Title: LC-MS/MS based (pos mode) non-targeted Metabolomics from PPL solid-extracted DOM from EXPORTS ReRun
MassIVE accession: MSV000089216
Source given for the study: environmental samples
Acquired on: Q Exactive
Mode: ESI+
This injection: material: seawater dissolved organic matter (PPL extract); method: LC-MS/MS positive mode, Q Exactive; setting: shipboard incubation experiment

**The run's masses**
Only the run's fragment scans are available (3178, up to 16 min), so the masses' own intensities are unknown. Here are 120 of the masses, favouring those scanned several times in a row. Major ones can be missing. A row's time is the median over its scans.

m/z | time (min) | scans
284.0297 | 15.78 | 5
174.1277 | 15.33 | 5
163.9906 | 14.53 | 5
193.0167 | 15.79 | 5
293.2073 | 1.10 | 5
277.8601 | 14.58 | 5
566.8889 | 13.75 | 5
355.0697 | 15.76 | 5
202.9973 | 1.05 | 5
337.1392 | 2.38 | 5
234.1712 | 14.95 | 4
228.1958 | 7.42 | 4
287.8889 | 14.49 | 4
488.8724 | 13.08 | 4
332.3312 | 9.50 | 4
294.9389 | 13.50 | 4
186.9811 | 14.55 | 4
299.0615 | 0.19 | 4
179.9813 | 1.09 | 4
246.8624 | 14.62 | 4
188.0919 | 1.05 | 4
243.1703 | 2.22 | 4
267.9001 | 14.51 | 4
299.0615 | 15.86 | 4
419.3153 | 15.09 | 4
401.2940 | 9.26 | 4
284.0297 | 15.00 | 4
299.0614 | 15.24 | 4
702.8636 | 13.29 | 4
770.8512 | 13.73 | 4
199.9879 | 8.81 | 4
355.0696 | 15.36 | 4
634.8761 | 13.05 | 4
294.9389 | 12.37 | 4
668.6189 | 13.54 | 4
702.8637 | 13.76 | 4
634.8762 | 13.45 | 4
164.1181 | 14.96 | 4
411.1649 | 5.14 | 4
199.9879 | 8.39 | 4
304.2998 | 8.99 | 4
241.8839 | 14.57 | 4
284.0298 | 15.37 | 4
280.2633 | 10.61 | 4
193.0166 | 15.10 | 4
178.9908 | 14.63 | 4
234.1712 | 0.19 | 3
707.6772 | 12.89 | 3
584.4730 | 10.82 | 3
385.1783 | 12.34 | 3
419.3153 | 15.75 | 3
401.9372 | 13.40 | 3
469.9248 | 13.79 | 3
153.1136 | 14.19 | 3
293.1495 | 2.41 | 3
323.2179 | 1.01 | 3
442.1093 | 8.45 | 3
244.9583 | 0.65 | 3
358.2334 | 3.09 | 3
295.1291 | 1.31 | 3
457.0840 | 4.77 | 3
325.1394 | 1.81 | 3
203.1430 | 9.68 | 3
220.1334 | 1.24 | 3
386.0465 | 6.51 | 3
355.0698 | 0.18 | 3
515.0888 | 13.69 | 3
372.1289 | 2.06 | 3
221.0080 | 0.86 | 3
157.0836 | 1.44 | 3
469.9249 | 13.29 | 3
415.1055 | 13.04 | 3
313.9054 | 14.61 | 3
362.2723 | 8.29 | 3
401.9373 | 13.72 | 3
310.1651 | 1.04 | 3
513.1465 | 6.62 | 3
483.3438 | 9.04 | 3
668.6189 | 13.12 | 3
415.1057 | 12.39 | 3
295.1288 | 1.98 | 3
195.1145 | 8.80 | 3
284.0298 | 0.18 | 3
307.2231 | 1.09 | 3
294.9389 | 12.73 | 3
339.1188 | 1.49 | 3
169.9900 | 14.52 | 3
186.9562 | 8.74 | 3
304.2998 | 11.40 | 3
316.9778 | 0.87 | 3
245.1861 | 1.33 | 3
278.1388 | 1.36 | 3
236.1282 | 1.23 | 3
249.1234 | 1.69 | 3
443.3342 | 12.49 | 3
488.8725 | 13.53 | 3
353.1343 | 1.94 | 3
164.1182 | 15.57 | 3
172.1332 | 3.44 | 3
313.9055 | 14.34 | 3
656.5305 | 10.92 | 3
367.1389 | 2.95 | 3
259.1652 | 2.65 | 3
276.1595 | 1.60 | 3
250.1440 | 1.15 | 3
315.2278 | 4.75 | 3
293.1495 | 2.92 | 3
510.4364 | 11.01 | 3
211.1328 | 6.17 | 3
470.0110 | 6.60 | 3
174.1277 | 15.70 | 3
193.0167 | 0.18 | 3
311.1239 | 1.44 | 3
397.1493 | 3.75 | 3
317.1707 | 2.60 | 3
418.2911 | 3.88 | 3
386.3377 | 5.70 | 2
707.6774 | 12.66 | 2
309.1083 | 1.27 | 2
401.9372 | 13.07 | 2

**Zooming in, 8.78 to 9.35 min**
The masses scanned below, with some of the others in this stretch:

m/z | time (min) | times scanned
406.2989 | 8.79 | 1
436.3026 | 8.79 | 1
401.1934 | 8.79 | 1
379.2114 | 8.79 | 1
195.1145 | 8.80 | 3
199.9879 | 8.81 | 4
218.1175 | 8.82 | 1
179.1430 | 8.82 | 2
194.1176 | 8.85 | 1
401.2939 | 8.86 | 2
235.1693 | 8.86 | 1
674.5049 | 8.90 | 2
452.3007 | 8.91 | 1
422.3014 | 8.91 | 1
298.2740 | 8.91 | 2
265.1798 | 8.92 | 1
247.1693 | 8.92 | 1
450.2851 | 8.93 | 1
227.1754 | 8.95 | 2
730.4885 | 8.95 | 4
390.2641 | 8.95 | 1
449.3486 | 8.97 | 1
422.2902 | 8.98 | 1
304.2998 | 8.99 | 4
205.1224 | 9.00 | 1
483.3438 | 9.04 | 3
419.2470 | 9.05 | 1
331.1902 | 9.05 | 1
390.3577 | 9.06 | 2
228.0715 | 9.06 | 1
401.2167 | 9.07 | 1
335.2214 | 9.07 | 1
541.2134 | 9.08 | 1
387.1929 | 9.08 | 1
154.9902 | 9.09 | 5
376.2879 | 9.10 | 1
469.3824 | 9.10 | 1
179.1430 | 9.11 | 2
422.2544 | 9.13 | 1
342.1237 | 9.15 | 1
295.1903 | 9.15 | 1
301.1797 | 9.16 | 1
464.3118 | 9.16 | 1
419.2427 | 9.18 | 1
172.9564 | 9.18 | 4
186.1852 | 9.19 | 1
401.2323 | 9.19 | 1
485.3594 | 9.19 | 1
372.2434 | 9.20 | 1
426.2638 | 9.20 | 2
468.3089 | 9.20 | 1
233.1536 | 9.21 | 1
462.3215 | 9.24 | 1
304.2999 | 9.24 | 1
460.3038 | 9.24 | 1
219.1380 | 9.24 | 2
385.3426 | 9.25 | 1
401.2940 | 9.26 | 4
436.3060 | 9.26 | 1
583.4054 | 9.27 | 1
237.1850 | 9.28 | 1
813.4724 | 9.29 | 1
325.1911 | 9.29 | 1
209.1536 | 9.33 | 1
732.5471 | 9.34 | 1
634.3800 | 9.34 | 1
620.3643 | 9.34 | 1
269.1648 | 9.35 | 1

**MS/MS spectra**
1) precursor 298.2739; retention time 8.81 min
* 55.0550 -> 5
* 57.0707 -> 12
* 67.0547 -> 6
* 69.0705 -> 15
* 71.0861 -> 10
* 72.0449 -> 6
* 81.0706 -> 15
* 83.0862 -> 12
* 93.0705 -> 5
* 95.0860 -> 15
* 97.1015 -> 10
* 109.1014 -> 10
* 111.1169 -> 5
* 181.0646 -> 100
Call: Composition C18H36NO2+; not identified further. Much of the strong signal is not assigned to this ion.

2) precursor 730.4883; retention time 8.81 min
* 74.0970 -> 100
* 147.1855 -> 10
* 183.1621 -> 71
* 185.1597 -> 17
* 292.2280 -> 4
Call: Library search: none. Ranked ion formulas (unconfirmed): C42H68NO9+, score 0.46. By mass alone: 74.0970 C4H12N+.

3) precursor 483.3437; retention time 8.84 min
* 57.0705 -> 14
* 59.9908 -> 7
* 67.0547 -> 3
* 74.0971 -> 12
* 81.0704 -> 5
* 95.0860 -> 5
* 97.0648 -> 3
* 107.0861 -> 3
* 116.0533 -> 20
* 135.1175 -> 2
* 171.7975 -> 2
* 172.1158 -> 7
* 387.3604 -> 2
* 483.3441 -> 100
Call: Best ion formula, uncertain: C26H47N2O6+. This spectrum alone may not be enough to confirm it. Confidence 0.53.
Annotated peaks:
57.0705 C4H9+
67.0547 C5H7+
74.0971 C4H12N+
81.0704 C6H9+
95.0860 C7H11+
97.0648 C6H9O+
107.0861 C8H11+
135.1175 C10H15+
483.3441 precursor
Candidates for C26H43NO6 [M+NH4]+, with the chance of each:
glycohyocholic acid, CC(CCC(=O)NCC(=O)O)C1CCC2C3C(O)C(O)C4CC(O)CCC4(C)C3CCC12C (0.07)
CC(CCC(=O)NCC(=O)O)C1CCC2C3(O)CCC4CC(O)CCC4(C)C3CC(O)C12C (0.03)
glycocholic acid, CC(CCC(=O)NCC(=O)O)C1CCC2C3C(O)CC4CC(O)CCC4(C)C3CC(O)C12C (0.03)
not listed (0.87)

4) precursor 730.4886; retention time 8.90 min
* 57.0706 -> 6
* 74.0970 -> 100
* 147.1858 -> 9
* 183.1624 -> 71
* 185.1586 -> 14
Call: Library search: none. Ranked ion formulas (unconfirmed): C42H68NO9+, score 0.49. By mass alone: 74.0970 C4H12N+.

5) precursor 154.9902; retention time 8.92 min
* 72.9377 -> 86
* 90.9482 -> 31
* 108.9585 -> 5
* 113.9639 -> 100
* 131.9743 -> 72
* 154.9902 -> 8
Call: Likely inorganic or metal-containing ion. Confidence 0.80.

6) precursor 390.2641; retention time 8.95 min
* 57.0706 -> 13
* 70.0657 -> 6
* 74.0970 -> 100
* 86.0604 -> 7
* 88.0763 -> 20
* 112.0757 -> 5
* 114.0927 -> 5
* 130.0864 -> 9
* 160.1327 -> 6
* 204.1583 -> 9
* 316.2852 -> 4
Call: Composition C23H36NO4+; not identified further. Confidence 0.97.
Annotated peaks:
57.0706 C4H9+
70.0657 C4H8N+
74.0970 C4H12N+
86.0604 C4H8NO+
88.0763 C4H10NO+
112.0757 C6H10NO+
130.0864 C6H12NO2+
160.1327 C8H18NO2+

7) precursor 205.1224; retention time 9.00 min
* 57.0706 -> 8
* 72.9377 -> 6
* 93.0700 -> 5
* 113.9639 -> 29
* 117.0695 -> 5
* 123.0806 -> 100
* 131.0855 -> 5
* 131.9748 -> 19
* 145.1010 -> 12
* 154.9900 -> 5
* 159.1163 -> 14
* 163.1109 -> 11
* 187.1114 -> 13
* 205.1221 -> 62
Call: Composition C13H17O2+; not identified further. Confidence 0.99.
Annotated peaks:
57.0706 C4H9+ (loss of C9H8O2)
93.0700 C7H9+ (loss of C6H8O2)
117.0695 C9H9+ (loss of C4H8O2)
123.0806 C8H11O+ (loss of C5H6O)
131.0855 C10H11+ (loss of C3H6O2)
145.1010 C11H13+ (loss of C2H4O2)
159.1163 C12H15+ (loss of CH2O2)
187.1114 C13H15O+ (loss of H2O)
205.1221 precursor

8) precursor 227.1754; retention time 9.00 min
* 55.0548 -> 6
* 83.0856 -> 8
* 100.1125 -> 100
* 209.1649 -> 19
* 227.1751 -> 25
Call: Composition C12H23N2O2+; not identified further. Confidence 1.00.
Annotated peaks:
55.0548 C4H7+ (loss of C8H16N2O2)
83.0856 C6H11+ (loss of C6H12N2O2)
100.1125 C6H14N+ (loss of C6H9NO2)
209.1649 C12H21N2O+ (loss of H2O)
227.1751 precursor

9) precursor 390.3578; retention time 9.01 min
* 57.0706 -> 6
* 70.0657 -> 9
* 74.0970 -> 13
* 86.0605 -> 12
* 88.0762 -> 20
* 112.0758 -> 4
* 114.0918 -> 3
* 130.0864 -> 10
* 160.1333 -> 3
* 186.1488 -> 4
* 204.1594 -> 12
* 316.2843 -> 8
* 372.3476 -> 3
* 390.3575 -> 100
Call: Composition C22H48NO4+; not identified further. Confidence 0.99.
Annotated peaks:
57.0706 C4H9+
70.0657 C4H8N+
74.0970 C4H12N+
86.0605 C4H8NO+
88.0762 C4H10NO+
112.0758 C6H10NO+
114.0918 C6H12NO+
130.0864 C6H12NO2+
160.1333 C8H18NO2+
186.1488 C10H20NO2+
204.1594 C10H22NO3+ (loss of C12H26O)
372.3476 C22H46NO3+ (loss of H2O)
390.3575 precursor

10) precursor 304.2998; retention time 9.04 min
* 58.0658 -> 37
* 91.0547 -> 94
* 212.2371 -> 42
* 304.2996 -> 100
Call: Benzododecinium, CCCCCCCCCCCC[N+](C)(C)Cc1ccccc1 or a close isomer (C21H38N, [M]+). Confidence 0.97.
Annotated peaks:
58.0658 C3H8N+
91.0547 C7H7+
212.2371 C14H30N+ (loss of C7H8)
304.2996 precursor

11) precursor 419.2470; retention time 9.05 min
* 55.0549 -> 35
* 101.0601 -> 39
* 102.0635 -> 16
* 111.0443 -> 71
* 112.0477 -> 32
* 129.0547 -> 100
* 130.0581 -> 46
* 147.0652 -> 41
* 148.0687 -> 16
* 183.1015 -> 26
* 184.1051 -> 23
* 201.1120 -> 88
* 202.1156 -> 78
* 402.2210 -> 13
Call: Likely magnesium adduct ion: MgC17H37N3O7+. Confidence 0.51.

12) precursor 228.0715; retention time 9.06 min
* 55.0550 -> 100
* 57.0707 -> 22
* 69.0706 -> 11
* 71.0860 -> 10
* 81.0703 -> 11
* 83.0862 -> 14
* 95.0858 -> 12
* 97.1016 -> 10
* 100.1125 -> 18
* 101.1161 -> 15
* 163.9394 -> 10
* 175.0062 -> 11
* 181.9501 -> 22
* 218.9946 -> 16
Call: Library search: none. Formula: undetermined. By mass alone: 83.0862 C6H11+.

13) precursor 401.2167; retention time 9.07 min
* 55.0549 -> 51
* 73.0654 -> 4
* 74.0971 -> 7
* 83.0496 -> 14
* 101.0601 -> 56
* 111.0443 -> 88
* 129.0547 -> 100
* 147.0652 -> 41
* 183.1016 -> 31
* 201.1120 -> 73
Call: Composition C20H33O8+; not identified further. Confidence 1.00. Likely class: Carboxylic acids and derivatives.
Annotated peaks:
55.0549 C4H7+
73.0654 C4H9O+
83.0496 C5H7O+
101.0601 C5H9O2+
111.0443 C6H7O2+
129.0547 C6H9O3+
147.0652 C6H11O4+
183.1016 C10H15O3+
201.1120 C10H17O4+

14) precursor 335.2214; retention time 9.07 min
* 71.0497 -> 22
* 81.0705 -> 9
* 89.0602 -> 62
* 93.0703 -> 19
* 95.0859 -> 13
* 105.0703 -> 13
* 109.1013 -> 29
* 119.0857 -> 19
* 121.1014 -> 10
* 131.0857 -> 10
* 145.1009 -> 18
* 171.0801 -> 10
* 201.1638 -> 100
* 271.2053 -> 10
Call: C20H31O4+; most likely C20H30O4 as [M+H]+. No structure assigned. Confidence 0.94.
Annotated peaks:
71.0497 C4H7O+
81.0705 C6H9+
93.0703 C7H9+
95.0859 C7H11+
105.0703 C8H9+
109.1013 C8H13+
119.0857 C9H11+
121.1014 C9H13+
131.0857 C10H11+
145.1009 C11H13+ (loss of C9H18O4)
171.0801 C12H11O+
201.1638 C15H21+ (loss of C5H10O4)
Candidates for C20H30O4 [M+H]+, with the chance of each:
CC(C)C1(O)C=C2C(=O)CC3C(C)(C(=O)O)CCCC3(C)C2CC1 (0.08)
CC1(C(=O)O)CCCC2(C)C3CC4OC(C)(C)C4(O)C=C3CCC12 (0.04)
not listed (0.88)

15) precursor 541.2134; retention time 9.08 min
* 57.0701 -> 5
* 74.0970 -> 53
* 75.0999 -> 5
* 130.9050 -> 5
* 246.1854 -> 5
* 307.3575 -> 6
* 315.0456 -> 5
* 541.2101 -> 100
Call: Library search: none. Formula: undetermined. By mass alone: 74.0970 C4H12N+, 57.0701 C4H9+.

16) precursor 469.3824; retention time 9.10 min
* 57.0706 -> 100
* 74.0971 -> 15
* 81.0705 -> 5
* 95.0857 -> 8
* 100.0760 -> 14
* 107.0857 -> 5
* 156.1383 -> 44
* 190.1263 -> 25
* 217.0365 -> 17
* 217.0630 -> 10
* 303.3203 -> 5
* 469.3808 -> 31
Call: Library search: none. Formula: undetermined. By mass alone: 156.1383 C9H18NO+, 107.0857 C8H11+, 100.0760 C5H10NO+, 95.0857 C7H11+, 81.0705 C6H9+, 74.0971 C4H12N+.

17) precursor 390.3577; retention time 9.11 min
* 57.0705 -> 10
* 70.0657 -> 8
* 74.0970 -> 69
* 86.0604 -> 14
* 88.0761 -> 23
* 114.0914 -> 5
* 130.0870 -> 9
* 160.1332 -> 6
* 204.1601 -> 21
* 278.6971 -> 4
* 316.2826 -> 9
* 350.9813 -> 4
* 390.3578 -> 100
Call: Best ion formula, uncertain: C22H48NO4+. Confidence 0.88.
Annotated peaks:
57.0705 C4H9+
70.0657 C4H8N+
74.0970 C4H12N+
86.0604 C4H8NO+
88.0761 C4H10NO+
114.0914 C6H12NO+
130.0870 C6H12NO2+
160.1332 C8H18NO2+
204.1601 C10H22NO3+ (loss of C12H26O)
390.3578 precursor

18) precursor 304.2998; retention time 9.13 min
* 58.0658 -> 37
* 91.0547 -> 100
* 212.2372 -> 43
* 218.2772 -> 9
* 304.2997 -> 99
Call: Benzododecinium, CCCCCCCCCCCC[N+](C)(C)Cc1ccccc1 or a close isomer (C21H38N, [M]+). Confidence 0.97.
Annotated peaks:
58.0658 C3H8N+
91.0547 C7H7+
212.2372 C14H30N+ (loss of C7H8)
304.2997 precursor

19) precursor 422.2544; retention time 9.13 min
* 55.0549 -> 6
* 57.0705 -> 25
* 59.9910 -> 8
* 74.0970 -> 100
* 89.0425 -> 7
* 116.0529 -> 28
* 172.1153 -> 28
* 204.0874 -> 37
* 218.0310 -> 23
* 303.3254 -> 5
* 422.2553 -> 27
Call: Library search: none. Ranked ion formulas (unconfirmed): C23H36NO6+, score 0.17. By mass alone: 74.0970 C4H12N+.

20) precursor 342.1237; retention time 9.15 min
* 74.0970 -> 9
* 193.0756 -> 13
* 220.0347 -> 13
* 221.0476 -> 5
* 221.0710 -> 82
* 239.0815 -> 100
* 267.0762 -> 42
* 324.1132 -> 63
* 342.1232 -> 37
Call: C21H16N3O2+; most likely C21H15N3O2 as [M+H]+. No structure assigned. Confidence 0.99.
Annotated peaks:
193.0756 C13H9N2+ (loss of C8H7NO2)
221.0710 C14H9N2O+ (loss of C7H7NO)
239.0815 C14H11N2O2+ (loss of C7H5N)
324.1132 C21H14N3O+ (loss of H2O)
342.1232 precursor
Candidates for C21H15N3O2 [M+H]+, with the chance of each:
4-oxo-N,1-diphenylcinnoline-3-carboxamide, O=C(Nc1ccccc1)c1nn(-c2ccccc2)c2ccccc2c1=O (0.21)
O=C(Nc1ccccc1)c1nc2ccccc2n(-c2ccccc2)c1=O (in silico) (0.10)
not listed (0.69)

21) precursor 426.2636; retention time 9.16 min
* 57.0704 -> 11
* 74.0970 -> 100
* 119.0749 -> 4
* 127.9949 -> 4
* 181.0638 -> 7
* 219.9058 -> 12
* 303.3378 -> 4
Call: Best ion formula, uncertain: C26H36NO4+. Confidence 0.83.
Annotated peaks:
57.0704 C4H9+
74.0970 C4H12N+

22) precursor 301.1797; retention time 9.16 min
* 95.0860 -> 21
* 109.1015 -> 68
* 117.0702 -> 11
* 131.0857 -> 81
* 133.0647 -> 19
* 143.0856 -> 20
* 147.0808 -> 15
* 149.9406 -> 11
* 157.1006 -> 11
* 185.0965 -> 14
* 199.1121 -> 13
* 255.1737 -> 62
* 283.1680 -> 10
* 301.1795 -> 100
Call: C19H25O3+; most likely C19H24O3 as [M+H]+. No structure assigned. Confidence 0.94.
Annotated peaks:
95.0860 C7H11+
109.1015 C8H13+ (loss of C11H12O3)
117.0702 C9H9+ (loss of C10H16O3)
131.0857 C10H11+ (loss of C9H14O3)
133.0647 C9H9O+ (loss of C10H16O2)
143.0856 C11H11+ (loss of C8H14O3)
147.0808 C10H11O+ (loss of C9H14O2)
157.1006 C12H13+ (loss of C7H12O3)
185.0965 C13H13O+ (loss of C6H12O2)
199.1121 C14H15O+ (loss of C5H10O2)
301.1795 precursor
Candidates for C19H24O3 [M+H]+, with the chance of each:
Angustanoic acid G, CC(=O)c1ccc2c(c1)CCC1C(C)(C(=O)O)CCCC21C (0.49)
not listed (0.51)

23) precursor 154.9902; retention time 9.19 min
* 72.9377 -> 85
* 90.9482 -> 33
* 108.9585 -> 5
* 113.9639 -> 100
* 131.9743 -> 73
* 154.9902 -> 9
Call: Likely inorganic or metal-containing ion. Confidence 0.80.

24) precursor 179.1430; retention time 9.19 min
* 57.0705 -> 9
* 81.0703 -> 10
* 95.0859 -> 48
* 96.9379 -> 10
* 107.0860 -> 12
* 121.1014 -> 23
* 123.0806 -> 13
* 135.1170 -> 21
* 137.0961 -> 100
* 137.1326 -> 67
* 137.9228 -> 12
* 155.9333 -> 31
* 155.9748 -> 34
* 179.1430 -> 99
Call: Composition C12H19O+; not identified further. Confidence 1.00.
Annotated peaks:
57.0705 C4H9+ (loss of C8H10O)
81.0703 C6H9+ (loss of C6H10O)
95.0859 C7H11+ (loss of C5H8O)
107.0860 C8H11+ (loss of C4H8O)
121.1014 C9H13+ (loss of C3H6O)
123.0806 C8H11O+ (loss of C4H8)
135.1170 C10H15+ (loss of C2H4O)
137.0961 C9H13O+ (loss of C3H6)
137.1326 C10H17+ (loss of C2H2O)
179.1430 precursor

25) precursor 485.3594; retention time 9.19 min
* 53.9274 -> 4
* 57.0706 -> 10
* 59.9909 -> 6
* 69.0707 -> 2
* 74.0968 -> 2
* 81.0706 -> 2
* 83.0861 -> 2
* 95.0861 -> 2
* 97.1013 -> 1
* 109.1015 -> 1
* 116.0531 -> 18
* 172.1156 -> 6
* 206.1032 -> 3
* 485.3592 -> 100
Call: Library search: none. Formula: undetermined. By mass alone: 109.1015 C8H13+, 97.1013 C7H13+, 95.0861 C7H11+, 83.0861 C6H11+, 74.0968 C4H12N+.

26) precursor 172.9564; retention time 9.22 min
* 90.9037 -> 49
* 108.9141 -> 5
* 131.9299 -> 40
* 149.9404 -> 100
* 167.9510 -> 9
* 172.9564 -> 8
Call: Likely inorganic or metal-containing ion. Confidence 0.80.

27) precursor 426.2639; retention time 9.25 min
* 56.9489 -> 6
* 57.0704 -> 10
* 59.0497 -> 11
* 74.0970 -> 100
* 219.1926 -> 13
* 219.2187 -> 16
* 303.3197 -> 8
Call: Best ion formula, uncertain: C26H36NO4+. Confidence 0.83.
Annotated peaks:
57.0704 C4H9+
59.0497 C3H7O+
74.0970 C4H12N+

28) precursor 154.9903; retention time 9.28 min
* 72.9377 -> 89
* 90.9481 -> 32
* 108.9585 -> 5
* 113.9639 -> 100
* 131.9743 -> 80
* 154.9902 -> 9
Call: Likely inorganic or metal-containing ion. Confidence 0.80.

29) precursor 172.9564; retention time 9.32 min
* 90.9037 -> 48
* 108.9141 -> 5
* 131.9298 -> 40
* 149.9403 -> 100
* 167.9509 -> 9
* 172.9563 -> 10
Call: Likely inorganic or metal-containing ion. Confidence 0.80.

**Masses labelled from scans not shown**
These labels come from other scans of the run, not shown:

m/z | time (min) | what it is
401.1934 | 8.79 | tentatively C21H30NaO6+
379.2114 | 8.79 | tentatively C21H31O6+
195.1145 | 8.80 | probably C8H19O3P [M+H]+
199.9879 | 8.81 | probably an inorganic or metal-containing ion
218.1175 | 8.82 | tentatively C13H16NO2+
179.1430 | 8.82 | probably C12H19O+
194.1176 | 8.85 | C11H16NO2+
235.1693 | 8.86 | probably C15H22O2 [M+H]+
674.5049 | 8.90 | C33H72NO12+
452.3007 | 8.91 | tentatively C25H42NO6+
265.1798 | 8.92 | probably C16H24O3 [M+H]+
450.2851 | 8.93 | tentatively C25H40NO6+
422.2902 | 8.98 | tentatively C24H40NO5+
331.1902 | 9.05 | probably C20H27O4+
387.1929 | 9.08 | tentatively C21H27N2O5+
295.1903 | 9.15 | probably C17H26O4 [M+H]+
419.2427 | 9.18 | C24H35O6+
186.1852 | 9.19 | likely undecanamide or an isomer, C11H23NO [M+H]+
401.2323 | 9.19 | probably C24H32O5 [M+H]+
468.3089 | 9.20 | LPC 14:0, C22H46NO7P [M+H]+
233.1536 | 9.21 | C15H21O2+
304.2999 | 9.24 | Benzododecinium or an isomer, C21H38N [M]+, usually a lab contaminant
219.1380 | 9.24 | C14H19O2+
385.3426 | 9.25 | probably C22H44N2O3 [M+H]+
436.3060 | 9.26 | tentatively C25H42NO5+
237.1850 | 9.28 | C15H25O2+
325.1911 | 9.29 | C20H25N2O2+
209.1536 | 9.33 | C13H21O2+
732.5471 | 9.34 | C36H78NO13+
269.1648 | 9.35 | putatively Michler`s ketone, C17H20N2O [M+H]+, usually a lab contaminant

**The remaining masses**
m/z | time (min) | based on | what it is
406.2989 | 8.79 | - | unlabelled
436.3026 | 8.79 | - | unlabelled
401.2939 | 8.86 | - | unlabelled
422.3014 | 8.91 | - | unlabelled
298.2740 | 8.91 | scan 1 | probably C18H36NO2+ (the spectrum may be mixed)
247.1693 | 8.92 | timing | probably [M+H-H2O]+ of the molecule that gives 265.1798 (C16H24O3)
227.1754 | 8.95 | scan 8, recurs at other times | C12H23N2O2+ (perhaps background, or a peak's tail)
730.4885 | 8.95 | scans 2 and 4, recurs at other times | unlabelled (perhaps background, or a peak's tail)
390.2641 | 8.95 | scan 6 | C23H36NO4+
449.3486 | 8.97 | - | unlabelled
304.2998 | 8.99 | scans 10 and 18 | Benzododecinium or an isomer, C21H38N [M]+, usually a lab contaminant
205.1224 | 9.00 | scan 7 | C13H17O2+
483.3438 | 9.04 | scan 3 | tentatively C26H47N2O6+
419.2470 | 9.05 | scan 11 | probably a magnesium adduct ion
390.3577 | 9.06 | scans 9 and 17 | C22H48NO4+
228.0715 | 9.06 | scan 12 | unlabelled
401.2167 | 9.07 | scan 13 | C20H33O8+
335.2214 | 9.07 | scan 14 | probably C20H30O4 [M+H]+
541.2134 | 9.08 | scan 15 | unlabelled
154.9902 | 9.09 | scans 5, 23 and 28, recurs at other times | probably an inorganic or metal-containing ion (perhaps background, or a peak's tail)
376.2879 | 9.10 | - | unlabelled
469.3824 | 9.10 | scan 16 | unlabelled
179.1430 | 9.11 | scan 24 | C12H19O+
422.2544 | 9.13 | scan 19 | unlabelled
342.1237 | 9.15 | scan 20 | probably C21H15N3O2 [M+H]+
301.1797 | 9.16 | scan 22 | probably C19H24O3 [M+H]+
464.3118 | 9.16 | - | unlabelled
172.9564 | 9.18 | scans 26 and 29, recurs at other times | probably an inorganic or metal-containing ion (perhaps background, or a peak's tail)
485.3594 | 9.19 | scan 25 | unlabelled
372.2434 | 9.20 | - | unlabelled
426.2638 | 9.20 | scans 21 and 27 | tentatively C26H36NO4+
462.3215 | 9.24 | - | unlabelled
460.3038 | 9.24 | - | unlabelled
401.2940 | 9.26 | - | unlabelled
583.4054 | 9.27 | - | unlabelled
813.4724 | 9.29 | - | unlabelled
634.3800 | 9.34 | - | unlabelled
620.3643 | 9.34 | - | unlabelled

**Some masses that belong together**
- At 8.92 min, 2 masses probably come from one molecule, C16H24O3: 265.1798 [M+H]+ and 247.1693 [M+H-H2O]+.